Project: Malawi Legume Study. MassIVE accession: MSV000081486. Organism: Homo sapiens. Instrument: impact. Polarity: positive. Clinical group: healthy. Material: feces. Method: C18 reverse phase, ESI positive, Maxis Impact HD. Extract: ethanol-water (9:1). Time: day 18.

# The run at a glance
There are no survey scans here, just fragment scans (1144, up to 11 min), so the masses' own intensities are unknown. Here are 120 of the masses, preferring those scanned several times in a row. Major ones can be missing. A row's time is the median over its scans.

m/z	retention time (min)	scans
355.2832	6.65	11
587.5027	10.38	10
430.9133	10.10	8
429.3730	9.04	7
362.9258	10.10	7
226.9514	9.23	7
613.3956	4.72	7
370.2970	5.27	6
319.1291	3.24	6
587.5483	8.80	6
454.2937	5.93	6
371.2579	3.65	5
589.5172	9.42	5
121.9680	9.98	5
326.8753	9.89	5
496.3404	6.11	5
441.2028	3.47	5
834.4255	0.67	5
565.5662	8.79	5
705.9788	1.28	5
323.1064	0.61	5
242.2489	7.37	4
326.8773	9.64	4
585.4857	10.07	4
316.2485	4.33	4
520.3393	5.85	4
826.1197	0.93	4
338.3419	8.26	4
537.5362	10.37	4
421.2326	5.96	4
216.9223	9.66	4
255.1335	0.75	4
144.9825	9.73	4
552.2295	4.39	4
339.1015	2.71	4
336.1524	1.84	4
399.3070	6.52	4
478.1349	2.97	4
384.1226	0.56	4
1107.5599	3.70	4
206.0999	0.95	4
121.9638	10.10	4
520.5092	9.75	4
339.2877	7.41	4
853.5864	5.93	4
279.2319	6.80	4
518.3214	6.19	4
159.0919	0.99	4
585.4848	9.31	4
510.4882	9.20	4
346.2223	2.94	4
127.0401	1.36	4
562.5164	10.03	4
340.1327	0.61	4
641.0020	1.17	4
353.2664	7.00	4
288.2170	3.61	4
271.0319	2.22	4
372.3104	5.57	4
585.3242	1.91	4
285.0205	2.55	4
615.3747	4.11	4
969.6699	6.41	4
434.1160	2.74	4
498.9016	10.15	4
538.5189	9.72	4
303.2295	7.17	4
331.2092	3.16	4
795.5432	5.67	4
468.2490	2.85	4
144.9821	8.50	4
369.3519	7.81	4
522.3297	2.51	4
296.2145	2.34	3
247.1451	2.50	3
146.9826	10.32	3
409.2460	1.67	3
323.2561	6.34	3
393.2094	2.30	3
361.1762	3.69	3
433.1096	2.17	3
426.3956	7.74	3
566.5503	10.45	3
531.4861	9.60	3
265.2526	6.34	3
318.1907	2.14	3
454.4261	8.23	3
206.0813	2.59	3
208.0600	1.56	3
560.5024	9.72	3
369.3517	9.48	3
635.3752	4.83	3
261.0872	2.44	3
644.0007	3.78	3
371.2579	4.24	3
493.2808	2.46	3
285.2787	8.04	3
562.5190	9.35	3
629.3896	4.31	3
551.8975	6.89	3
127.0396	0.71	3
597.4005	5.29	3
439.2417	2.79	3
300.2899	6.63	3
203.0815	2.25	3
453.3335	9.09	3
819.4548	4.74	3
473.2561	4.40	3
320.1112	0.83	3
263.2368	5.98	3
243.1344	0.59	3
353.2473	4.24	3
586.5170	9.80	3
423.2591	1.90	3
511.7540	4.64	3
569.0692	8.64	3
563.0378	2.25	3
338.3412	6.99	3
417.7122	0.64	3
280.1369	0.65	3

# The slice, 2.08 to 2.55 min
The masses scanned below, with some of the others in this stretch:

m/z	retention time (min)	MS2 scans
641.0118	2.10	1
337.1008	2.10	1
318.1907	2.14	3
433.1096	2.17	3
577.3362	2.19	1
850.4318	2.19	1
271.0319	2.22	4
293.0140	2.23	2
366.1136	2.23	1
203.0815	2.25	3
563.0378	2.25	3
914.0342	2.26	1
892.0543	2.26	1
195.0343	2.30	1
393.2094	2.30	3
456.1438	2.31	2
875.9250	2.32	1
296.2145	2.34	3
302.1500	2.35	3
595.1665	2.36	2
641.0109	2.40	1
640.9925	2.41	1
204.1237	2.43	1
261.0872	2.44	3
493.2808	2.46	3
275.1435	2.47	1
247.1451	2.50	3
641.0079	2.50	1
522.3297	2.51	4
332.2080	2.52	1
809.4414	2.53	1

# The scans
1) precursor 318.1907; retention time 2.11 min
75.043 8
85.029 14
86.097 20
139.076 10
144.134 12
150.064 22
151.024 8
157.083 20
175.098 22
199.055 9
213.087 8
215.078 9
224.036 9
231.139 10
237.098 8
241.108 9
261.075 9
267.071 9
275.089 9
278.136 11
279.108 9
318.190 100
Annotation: The ion is C15H28NO6+. This scan alone may not settle the call.

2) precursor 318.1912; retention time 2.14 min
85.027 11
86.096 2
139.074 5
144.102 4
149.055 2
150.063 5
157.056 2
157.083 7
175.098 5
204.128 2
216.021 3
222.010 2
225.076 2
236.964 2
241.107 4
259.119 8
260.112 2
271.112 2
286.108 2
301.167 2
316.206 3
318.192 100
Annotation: Level 3: CAR 8:1;O2 | C15H27NO6 | [M+H]+. Only the carbons, unsaturation and extra oxygens of the chain are known.
Peak assignments:
- 318.192 precursor
- 260.112 C11H18NO6+ (loss of C4H10)
- 259.119 C12H19O6+ (loss of C3H9N)
- 241.107 C12H17O5+
- 144.102 C7H14NO2+ (loss of C8H14O4)
- 139.074 C8H11O2+ (loss of C7H17NO4)
- 86.096 C5H12N+
- 85.027 C4H5O2+

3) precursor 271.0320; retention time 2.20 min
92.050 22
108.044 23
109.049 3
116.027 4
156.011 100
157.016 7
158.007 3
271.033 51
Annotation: Neutral formula C9H10N4O2S2 ([M+H]+); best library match sulfamethizole, SMILES Cc1nnc(NS(=O)(=O)c2ccc(N)cc2)s1. Class: Benzenoids / Benzene and substituted derivatives.
Peak assignments:
- 271.033 precursor
- 156.011 C6H6NO2S+ (*S(=O)(=O)c1ccc(N)cc1)
- 116.027 C3H6N3S+ (loss of C6H5NO2S)
- 108.044 C6H6NO+ (loss of C3H5N3OS2)
- 92.050 C6H6N+ (*c1ccc(N)cc1)

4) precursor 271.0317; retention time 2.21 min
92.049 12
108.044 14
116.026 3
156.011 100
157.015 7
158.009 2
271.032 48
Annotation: Level 2: sulfamethizole | C9H10N4O2S2 | [M+H]+ | Cc1nnc(NS(=O)(=O)c2ccc(N)cc2)s1 Stereochemistry is not determined. Compound class: Benzenoids / Benzene and substituted derivatives.
Peak assignments:
- 271.032 precursor
- 158.009 C6H8NS2+ (loss of C3H3N3O2)
- 156.011 C6H6NO2S+ (*S(=O)(=O)c1ccc(N)cc1)
- 116.026 C3H6N3S+ (loss of C6H5NO2S)
- 108.044 C6H6NO+ (loss of C3H5N3OS2)
- 92.049 C6H6N+ (*c1ccc(N)cc1)

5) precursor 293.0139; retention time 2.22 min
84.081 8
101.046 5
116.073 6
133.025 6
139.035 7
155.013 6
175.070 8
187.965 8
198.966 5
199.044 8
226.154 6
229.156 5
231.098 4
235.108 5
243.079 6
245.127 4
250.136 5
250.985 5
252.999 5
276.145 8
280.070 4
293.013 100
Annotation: Appears at about the same time as scan 3, and the two masses fit one molecule, C9H10N4O2S2, as [M+H]+ there and [M+Na]+ here. The ion is then C9H10N4NaO2S2+.

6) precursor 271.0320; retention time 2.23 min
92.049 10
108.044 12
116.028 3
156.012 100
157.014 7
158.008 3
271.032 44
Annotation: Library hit: sulfamethizole; C9H10N4O2S2; [M+H]+; Cc1nnc(NS(=O)(=O)c2ccc(N)cc2)s1.
Peak assignments:
- 271.032 precursor
- 156.012 C6H6NO2S+ (*S(=O)(=O)c1ccc(N)cc1)
- 116.028 C3H6N3S+ (loss of C6H5NO2S)
- 108.044 C6H6NO+ (loss of C3H5N3OS2)
- 92.049 C6H6N+ (*c1ccc(N)cc1)

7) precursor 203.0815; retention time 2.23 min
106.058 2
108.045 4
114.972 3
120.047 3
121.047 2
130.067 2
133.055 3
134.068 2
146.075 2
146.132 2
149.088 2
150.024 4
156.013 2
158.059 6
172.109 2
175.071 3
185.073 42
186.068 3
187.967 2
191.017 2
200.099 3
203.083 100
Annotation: The ion is C11H11N2O2+.

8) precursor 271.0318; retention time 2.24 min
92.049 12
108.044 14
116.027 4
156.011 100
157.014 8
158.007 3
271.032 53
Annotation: sulfamethizole, C9H10N4O2S2, [M+H]+, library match (level 2). SMILES Cc1nnc(NS(=O)(=O)c2ccc(N)cc2)s1. (Benzene and substituted derivatives).
Peak assignments:
- 271.032 precursor
- 156.011 C6H6NO2S+ (*S(=O)(=O)c1ccc(N)cc1)
- 116.027 C3H6N3S+ (loss of C6H5NO2S)
- 108.044 C6H6NO+ (loss of C3H5N3OS2)
- 92.049 C6H6N+ (*c1ccc(N)cc1)

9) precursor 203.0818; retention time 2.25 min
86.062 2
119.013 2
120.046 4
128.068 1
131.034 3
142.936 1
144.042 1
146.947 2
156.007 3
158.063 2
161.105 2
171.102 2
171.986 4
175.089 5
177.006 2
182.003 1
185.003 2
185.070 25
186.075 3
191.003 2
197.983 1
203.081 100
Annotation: Likely formula C11H10N2O2 ([M+H]+, ion C11H11N2O2+).
Possible structures for C11H10N2O2 [M+H]+ (probability):
- Vasicinone, O=c1c2ccccc2nc2n1CCC2O 0.09
- 3-acetyl-4-methyl-1H-1,7-naphthyridin-2-one, CC(=O)c1c(C)c2ccncc2[nH]c1=O 0.03
- not listed 0.88
Peak assignments:
- 203.081 precursor
- 185.070 C11H9N2O+ (loss of H2O)

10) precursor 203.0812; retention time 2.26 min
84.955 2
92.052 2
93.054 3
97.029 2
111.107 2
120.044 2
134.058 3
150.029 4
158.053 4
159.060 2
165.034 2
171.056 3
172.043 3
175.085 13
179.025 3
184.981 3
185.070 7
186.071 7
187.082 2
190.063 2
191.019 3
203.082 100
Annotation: Likely formula C11H10N2O2 ([M+H]+, ion C11H11N2O2+).

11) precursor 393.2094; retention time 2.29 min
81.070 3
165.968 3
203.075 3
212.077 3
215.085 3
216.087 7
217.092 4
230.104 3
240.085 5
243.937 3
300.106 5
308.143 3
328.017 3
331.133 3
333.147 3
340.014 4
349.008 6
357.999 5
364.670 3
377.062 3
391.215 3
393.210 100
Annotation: The ion is C16H34NaO9+. Another ion of the same compound would help confirm this.

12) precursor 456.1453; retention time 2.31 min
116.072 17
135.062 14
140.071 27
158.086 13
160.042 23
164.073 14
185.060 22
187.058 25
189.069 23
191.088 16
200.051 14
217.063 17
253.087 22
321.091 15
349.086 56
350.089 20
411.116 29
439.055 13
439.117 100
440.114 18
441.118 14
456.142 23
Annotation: Likely formula C19H22N2O8S ([M+NH4]+, ion C19H26N3O8S+). This scan alone may not settle the call.
Peak assignments:
- 456.142 precursor
- 440.114 C18H22N3O8S+ (loss of CH4)
- 439.117 C19H23N2O8S+ (loss of NH3)
- 349.086 C16H17N2O5S+ (loss of C3H9NO3)
- 321.091 C15H17N2O4S+ (loss of C4H9NO4)
- 191.088 C12H15S+
- 187.058 C12H11S+
- 164.073 C6H14NO2S+
- 160.042 C6H10NO2S+
- 140.071 C7H10NO2+

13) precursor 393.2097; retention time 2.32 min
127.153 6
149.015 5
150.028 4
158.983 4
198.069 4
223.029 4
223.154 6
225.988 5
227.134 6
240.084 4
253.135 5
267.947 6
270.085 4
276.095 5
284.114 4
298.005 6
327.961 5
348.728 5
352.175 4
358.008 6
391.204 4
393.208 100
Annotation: The ion is C16H34NaO9+. Another ion of the same compound would help confirm this.

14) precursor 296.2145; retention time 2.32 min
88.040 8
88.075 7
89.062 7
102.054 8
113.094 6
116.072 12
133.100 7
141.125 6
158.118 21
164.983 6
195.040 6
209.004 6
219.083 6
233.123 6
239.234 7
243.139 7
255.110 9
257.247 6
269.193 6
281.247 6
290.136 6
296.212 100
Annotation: Small ions: 88.075 C4H10NO+, 88.040 C3H6NO2+.

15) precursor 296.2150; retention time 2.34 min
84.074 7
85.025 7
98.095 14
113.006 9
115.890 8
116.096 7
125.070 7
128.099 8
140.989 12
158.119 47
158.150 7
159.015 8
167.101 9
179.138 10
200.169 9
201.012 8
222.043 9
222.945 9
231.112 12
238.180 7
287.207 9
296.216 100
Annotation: Not annotated.

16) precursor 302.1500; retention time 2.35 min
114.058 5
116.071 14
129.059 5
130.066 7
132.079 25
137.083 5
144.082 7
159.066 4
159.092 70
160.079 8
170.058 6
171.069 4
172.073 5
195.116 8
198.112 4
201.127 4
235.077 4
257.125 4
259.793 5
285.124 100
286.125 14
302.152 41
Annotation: C16H19N3O3, [M+H]+: trp-pro or an isomer (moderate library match). NC(Cc1c[nH]c2ccccc12)C(=O)N1CCCC1C(=O)O.
Peak assignments:
- 302.152 precursor
- 285.124 C16H17N2O3+ (loss of NH3)
- 159.092 C10H11N2+ (loss of C6H9NO3)
- 132.079 C9H10N+ (loss of C7H10N2O3)

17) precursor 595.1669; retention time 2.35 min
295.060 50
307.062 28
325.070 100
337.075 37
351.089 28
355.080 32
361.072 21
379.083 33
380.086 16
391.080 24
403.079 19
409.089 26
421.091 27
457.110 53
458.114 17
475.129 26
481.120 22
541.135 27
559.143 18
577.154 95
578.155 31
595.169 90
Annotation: Level 2: Vicenin 2 | C27H30O15 | [M+H]+ | C1(O)C(c2c(O)c(C3OC(CO)C(O)C(O)C3O)c3oc(-c4ccc(O)cc4)cc(=O)c3c2O)OC(CO)C(O)C1O.
Peak assignments:
- 595.169 precursor
- 577.154 C27H29O14+ (loss of H2O)
- 559.143 C27H27O13+ (loss of 2 H2O)
- 541.135 C27H25O12+ (loss of 3 H2O)
- 457.110 C23H21O10+ (loss of C4H10O5)
- 355.080 C19H15O7+
- 337.075 C12H17O11+
- 325.070 C18H13O6+
- 307.062 C18H11O5+
- 295.060 C17H11O5+

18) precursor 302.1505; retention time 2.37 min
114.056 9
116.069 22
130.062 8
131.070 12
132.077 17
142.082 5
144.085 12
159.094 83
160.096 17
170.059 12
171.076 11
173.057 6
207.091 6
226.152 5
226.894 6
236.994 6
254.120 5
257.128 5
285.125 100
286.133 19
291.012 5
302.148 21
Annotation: Tentatively trp-pro, NC(Cc1c[nH]c2ccccc12)C(=O)N1CCCC1C(=O)O or a related isomer (C16H19N3O3, [M+H]+).

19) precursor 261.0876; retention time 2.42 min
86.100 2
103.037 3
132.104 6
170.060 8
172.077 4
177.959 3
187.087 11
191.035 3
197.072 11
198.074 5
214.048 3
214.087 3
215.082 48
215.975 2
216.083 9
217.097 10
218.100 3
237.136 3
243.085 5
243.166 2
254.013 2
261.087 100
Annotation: Likely formula C13H12N2O4 ([M+H]+, ion C13H13N2O4+).
Peak assignments:
- 261.087 precursor
- 217.097 C12H13N2O2+ (loss of CO2)
- 215.082 C12H11N2O2+ (loss of CH2O2)
- 187.087 C11H11N2O+ (loss of C2H2O3)
- 172.077 C11H10NO+ (loss of C2H3NO3)
- 170.060 C11H8NO+ (loss of C2H5NO3)

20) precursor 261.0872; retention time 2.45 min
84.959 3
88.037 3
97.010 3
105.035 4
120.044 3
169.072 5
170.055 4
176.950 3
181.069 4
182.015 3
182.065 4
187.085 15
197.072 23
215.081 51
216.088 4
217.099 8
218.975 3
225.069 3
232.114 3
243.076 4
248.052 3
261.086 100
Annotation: Likely formula C13H12N2O4 ([M+H]+, ion C13H13N2O4+).
Possible structures for C13H12N2O4 [M+H]+ (probability):
- O=C(O)C1CC2=C3CC=CC=C3N=C2C(C(=O)O)N1 0.12
- 2-[(2-oxo-1H-quinoline-4-carbonyl)amino]propanoic acid, CC(NC(=O)c1cc(=O)[nH]c2ccccc12)C(=O)O 0.06
- O=C(O)C1CCC2C(=O)Nc3ccccc3C(=O)N12 (in silico) 0.06
- not listed 0.76
Peak assignments:
- 261.086 precursor
- 243.076 C13H11N2O3+ (loss of H2O)
- 217.099 C12H13N2O2+ (loss of CO2)
- 215.081 C12H11N2O2+ (loss of CH2O2)
- 197.072 C12H9N2O+ (loss of CH2O2 + H2O)
- 187.085 C11H11N2O+ (loss of C2H2O3)
- 120.044 C7H6NO+ (loss of C6H7NO3)

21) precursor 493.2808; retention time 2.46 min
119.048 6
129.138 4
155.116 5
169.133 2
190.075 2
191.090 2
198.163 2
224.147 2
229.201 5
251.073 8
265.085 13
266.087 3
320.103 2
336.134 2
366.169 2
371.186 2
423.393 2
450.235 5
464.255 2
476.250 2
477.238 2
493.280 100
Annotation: Tentatively O=C1C2c3cc(ccc3OC2c2ccc(O)cc2)C2CC(O)=NCCCN1CCCCNCCCN2 or a related isomer (C28H36N4O4, [M+H]+). This scan alone may not settle the call.
Possible structures for C28H36N4O4 [M+H]+ (probability):
- O=C1C2c3cc(ccc3OC2c2ccc(O)cc2)C2CC(O)=NCCCN1CCCCNCCCN2 0.34
- O=C1CC2NCCCNCCCCN(CCCN1)C(=O)C1c3c(cccc32)OC1c1ccc(O)cc1 0.10
- O=C1CC2NCCCNCCCCN(CCCN1)C(=O)C=Cc1ccc(O)c(c1)Oc1ccc2cc1 0.05
- not listed 0.51
Peak assignments:
- 493.280 precursor
- 464.255 C27H34N3O4+ (loss of CH3N)
- 450.235 C26H32N3O4+ (loss of C2H5N)
- 366.169 C22H24NO4+ (loss of C6H13N3)
- 336.134 C19H18N3O3+ (loss of C9H19NO)
- 320.103 C18H14N3O3+ (loss of C10H23NO)
- 265.085 C17H13O3+
- 229.201 C11H25N4O+
- 169.133 C9H17N2O+
- 129.138 C7H17N2+

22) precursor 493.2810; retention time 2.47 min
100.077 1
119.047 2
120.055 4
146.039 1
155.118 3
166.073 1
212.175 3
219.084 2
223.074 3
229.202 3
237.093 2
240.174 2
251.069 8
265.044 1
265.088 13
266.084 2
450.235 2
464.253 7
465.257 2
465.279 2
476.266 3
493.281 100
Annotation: Tentatively O=C1C2c3cc(ccc3OC2c2ccc(O)cc2)C2CC(O)=NCCCN1CCCCNCCCN2 or a related isomer (C28H36N4O4, [M+H]+). This scan alone may not settle the call.
Possible structures for C28H36N4O4 [M+H]+ (probability):
- O=C1C2c3cc(ccc3OC2c2ccc(O)cc2)C2CC(O)=NCCCN1CCCCNCCCN2 0.38
- O=C1CC2NCCCNCCCCN(CCCN1)C(=O)C1c3c(cccc32)OC1c1ccc(O)cc1 0.11
- O=C1CC2NCCCNCCCCN(CCCN1)C(=O)C=Cc1ccc(O)c(c1)Oc1ccc2cc1 0.05
- not listed 0.46
Peak assignments:
- 493.281 precursor
- 464.253 C27H34N3O4+ (loss of CH3N)
- 450.235 C26H32N3O4+ (loss of C2H5N)
- 251.069 C16H11O3+
- 240.174 C17H22N+
- 229.202 C11H25N4O+
- 212.175 C11H22N3O+
- 155.118 C8H15N2O+
- 120.055 C6H6N3+
- 100.077 C5H10NO+

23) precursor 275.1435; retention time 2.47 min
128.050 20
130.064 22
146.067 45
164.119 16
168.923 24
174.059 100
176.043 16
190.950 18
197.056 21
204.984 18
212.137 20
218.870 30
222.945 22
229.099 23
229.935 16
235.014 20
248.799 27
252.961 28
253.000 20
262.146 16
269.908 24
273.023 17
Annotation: Not annotated.

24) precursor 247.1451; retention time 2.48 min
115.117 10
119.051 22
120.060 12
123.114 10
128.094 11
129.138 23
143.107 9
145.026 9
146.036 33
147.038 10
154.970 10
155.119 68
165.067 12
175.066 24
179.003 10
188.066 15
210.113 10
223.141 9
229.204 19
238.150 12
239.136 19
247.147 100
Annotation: Small ions: 155.119 C8H15N2O+, 129.138 C7H17N2+.

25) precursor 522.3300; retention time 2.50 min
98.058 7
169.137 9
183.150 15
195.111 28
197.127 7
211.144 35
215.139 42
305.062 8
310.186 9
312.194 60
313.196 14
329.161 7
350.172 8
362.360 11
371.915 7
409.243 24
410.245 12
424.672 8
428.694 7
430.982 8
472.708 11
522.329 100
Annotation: Likely formula C26H43N5O6 ([M+H]+, ion C26H44N5O6+). This scan alone may not settle the call.
Possible structures for C26H43N5O6 [M+H]+ (probability):
- CCC(C)C(N)C(=O)N1CCCC1C(=O)N1CCCC1C(=O)N1CCCC1C(=O)NC(C(=O)O)C(C)C (in silico) 0.08
- CC(C)CC(N)C(=O)N1CCCC1C(=O)N1CCCC1C(=O)N1CCCC1C(=O)NC(C(=O)O)C(C)C (in silico) 0.07
- not listed 0.85
Peak assignments:
- 522.329 precursor
- 409.243 C20H33N4O5+ (loss of C6H11NO)
- 350.172 C17H24N3O5+ (loss of C9H20N2O)
- 310.186 C14H24N5O3+
- 215.139 C10H19N2O3+
- 211.144 C11H19N2O2+
- 183.150 C10H19N2O+

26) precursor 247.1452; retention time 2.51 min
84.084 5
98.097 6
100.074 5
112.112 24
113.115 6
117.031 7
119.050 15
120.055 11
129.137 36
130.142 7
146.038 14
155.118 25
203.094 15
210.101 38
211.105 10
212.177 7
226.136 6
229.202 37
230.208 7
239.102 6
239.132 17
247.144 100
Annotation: Best ion formula, uncertain: C14H19N2O2+. This scan alone may not settle the call.

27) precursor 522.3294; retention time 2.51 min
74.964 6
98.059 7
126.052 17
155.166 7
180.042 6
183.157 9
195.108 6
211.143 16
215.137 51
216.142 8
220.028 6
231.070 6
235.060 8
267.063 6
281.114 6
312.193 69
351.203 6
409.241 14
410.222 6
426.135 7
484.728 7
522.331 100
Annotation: Likely formula C26H43N5O6 ([M+H]+, ion C26H44N5O6+). Class: Polypeptides. This scan alone may not settle the call.
Possible structures for C26H43N5O6 [M+H]+ (probability):
- CCC(C)C(N)C(=O)N1CCCC1C(=O)N1CCCC1C(=O)N1CCCC1C(=O)NC(C(=O)O)C(C)C (in silico) 0.08
- CC(C)CC(N)C(=O)N1CCCC1C(=O)N1CCCC1C(=O)N1CCCC1C(=O)NC(C(=O)O)C(C)C (in silico) 0.07
- not listed 0.85
Peak assignments:
- 522.331 precursor
- 409.241 C20H33N4O5+ (loss of C6H11NO)
- 351.203 C17H27N4O4+ (loss of C9H17NO2)
- 312.193 C15H26N3O4+
- 281.114 C13H17N2O5+
- 267.063 C11H11N2O6+
- 195.108 C5H15N4O4+

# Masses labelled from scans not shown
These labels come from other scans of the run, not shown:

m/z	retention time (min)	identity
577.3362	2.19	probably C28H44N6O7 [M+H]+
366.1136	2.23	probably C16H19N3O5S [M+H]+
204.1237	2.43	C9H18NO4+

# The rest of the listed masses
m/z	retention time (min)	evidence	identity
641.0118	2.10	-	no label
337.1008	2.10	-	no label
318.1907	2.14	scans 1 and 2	CAR 8:1;O2, C15H27NO6 [M+H]+
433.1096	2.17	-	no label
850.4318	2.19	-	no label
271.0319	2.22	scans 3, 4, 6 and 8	putatively sulfamethizole, C9H10N4O2S2 [M+H]+, often an added standard
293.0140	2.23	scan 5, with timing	probably [M+Na]+ of the molecule that gives 271.0319 (putatively sulfamethizole), often an added standard
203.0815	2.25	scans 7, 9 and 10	probably C11H10N2O2 [M+H]+
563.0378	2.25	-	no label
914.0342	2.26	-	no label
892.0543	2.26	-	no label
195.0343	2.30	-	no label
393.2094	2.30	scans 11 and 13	probably C16H34NaO9+
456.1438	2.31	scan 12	probably C19H22N2O8S [M+NH4]+
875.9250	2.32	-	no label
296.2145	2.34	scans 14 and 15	no label
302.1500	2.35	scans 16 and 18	tentatively trp-pro or an isomer, C16H19N3O3 [M+H]+
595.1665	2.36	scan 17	putatively Vicenin 2, C27H30O15 [M+H]+
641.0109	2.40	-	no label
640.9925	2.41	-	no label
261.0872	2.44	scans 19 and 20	probably C13H12N2O4 [M+H]+
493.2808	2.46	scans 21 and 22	tentatively O=C1C2c3cc(ccc3OC2c2ccc(O)cc2)C2CC(O)=NCCCN1CCCCNCCCN2 or an isomer, C28H36N4O4 [M+H]+
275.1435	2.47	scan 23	no label
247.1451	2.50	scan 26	tentatively C14H19N2O2+
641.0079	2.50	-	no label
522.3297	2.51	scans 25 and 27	probably C26H43N5O6 [M+H]+
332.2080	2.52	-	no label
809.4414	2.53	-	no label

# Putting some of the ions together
- At 2.22 min, 2 masses probably come from one molecule, putatively sulfamethizole (C9H10N4O2S2), often an added standard: 271.0319 [M+H]+ and 293.0140 [M+Na]+.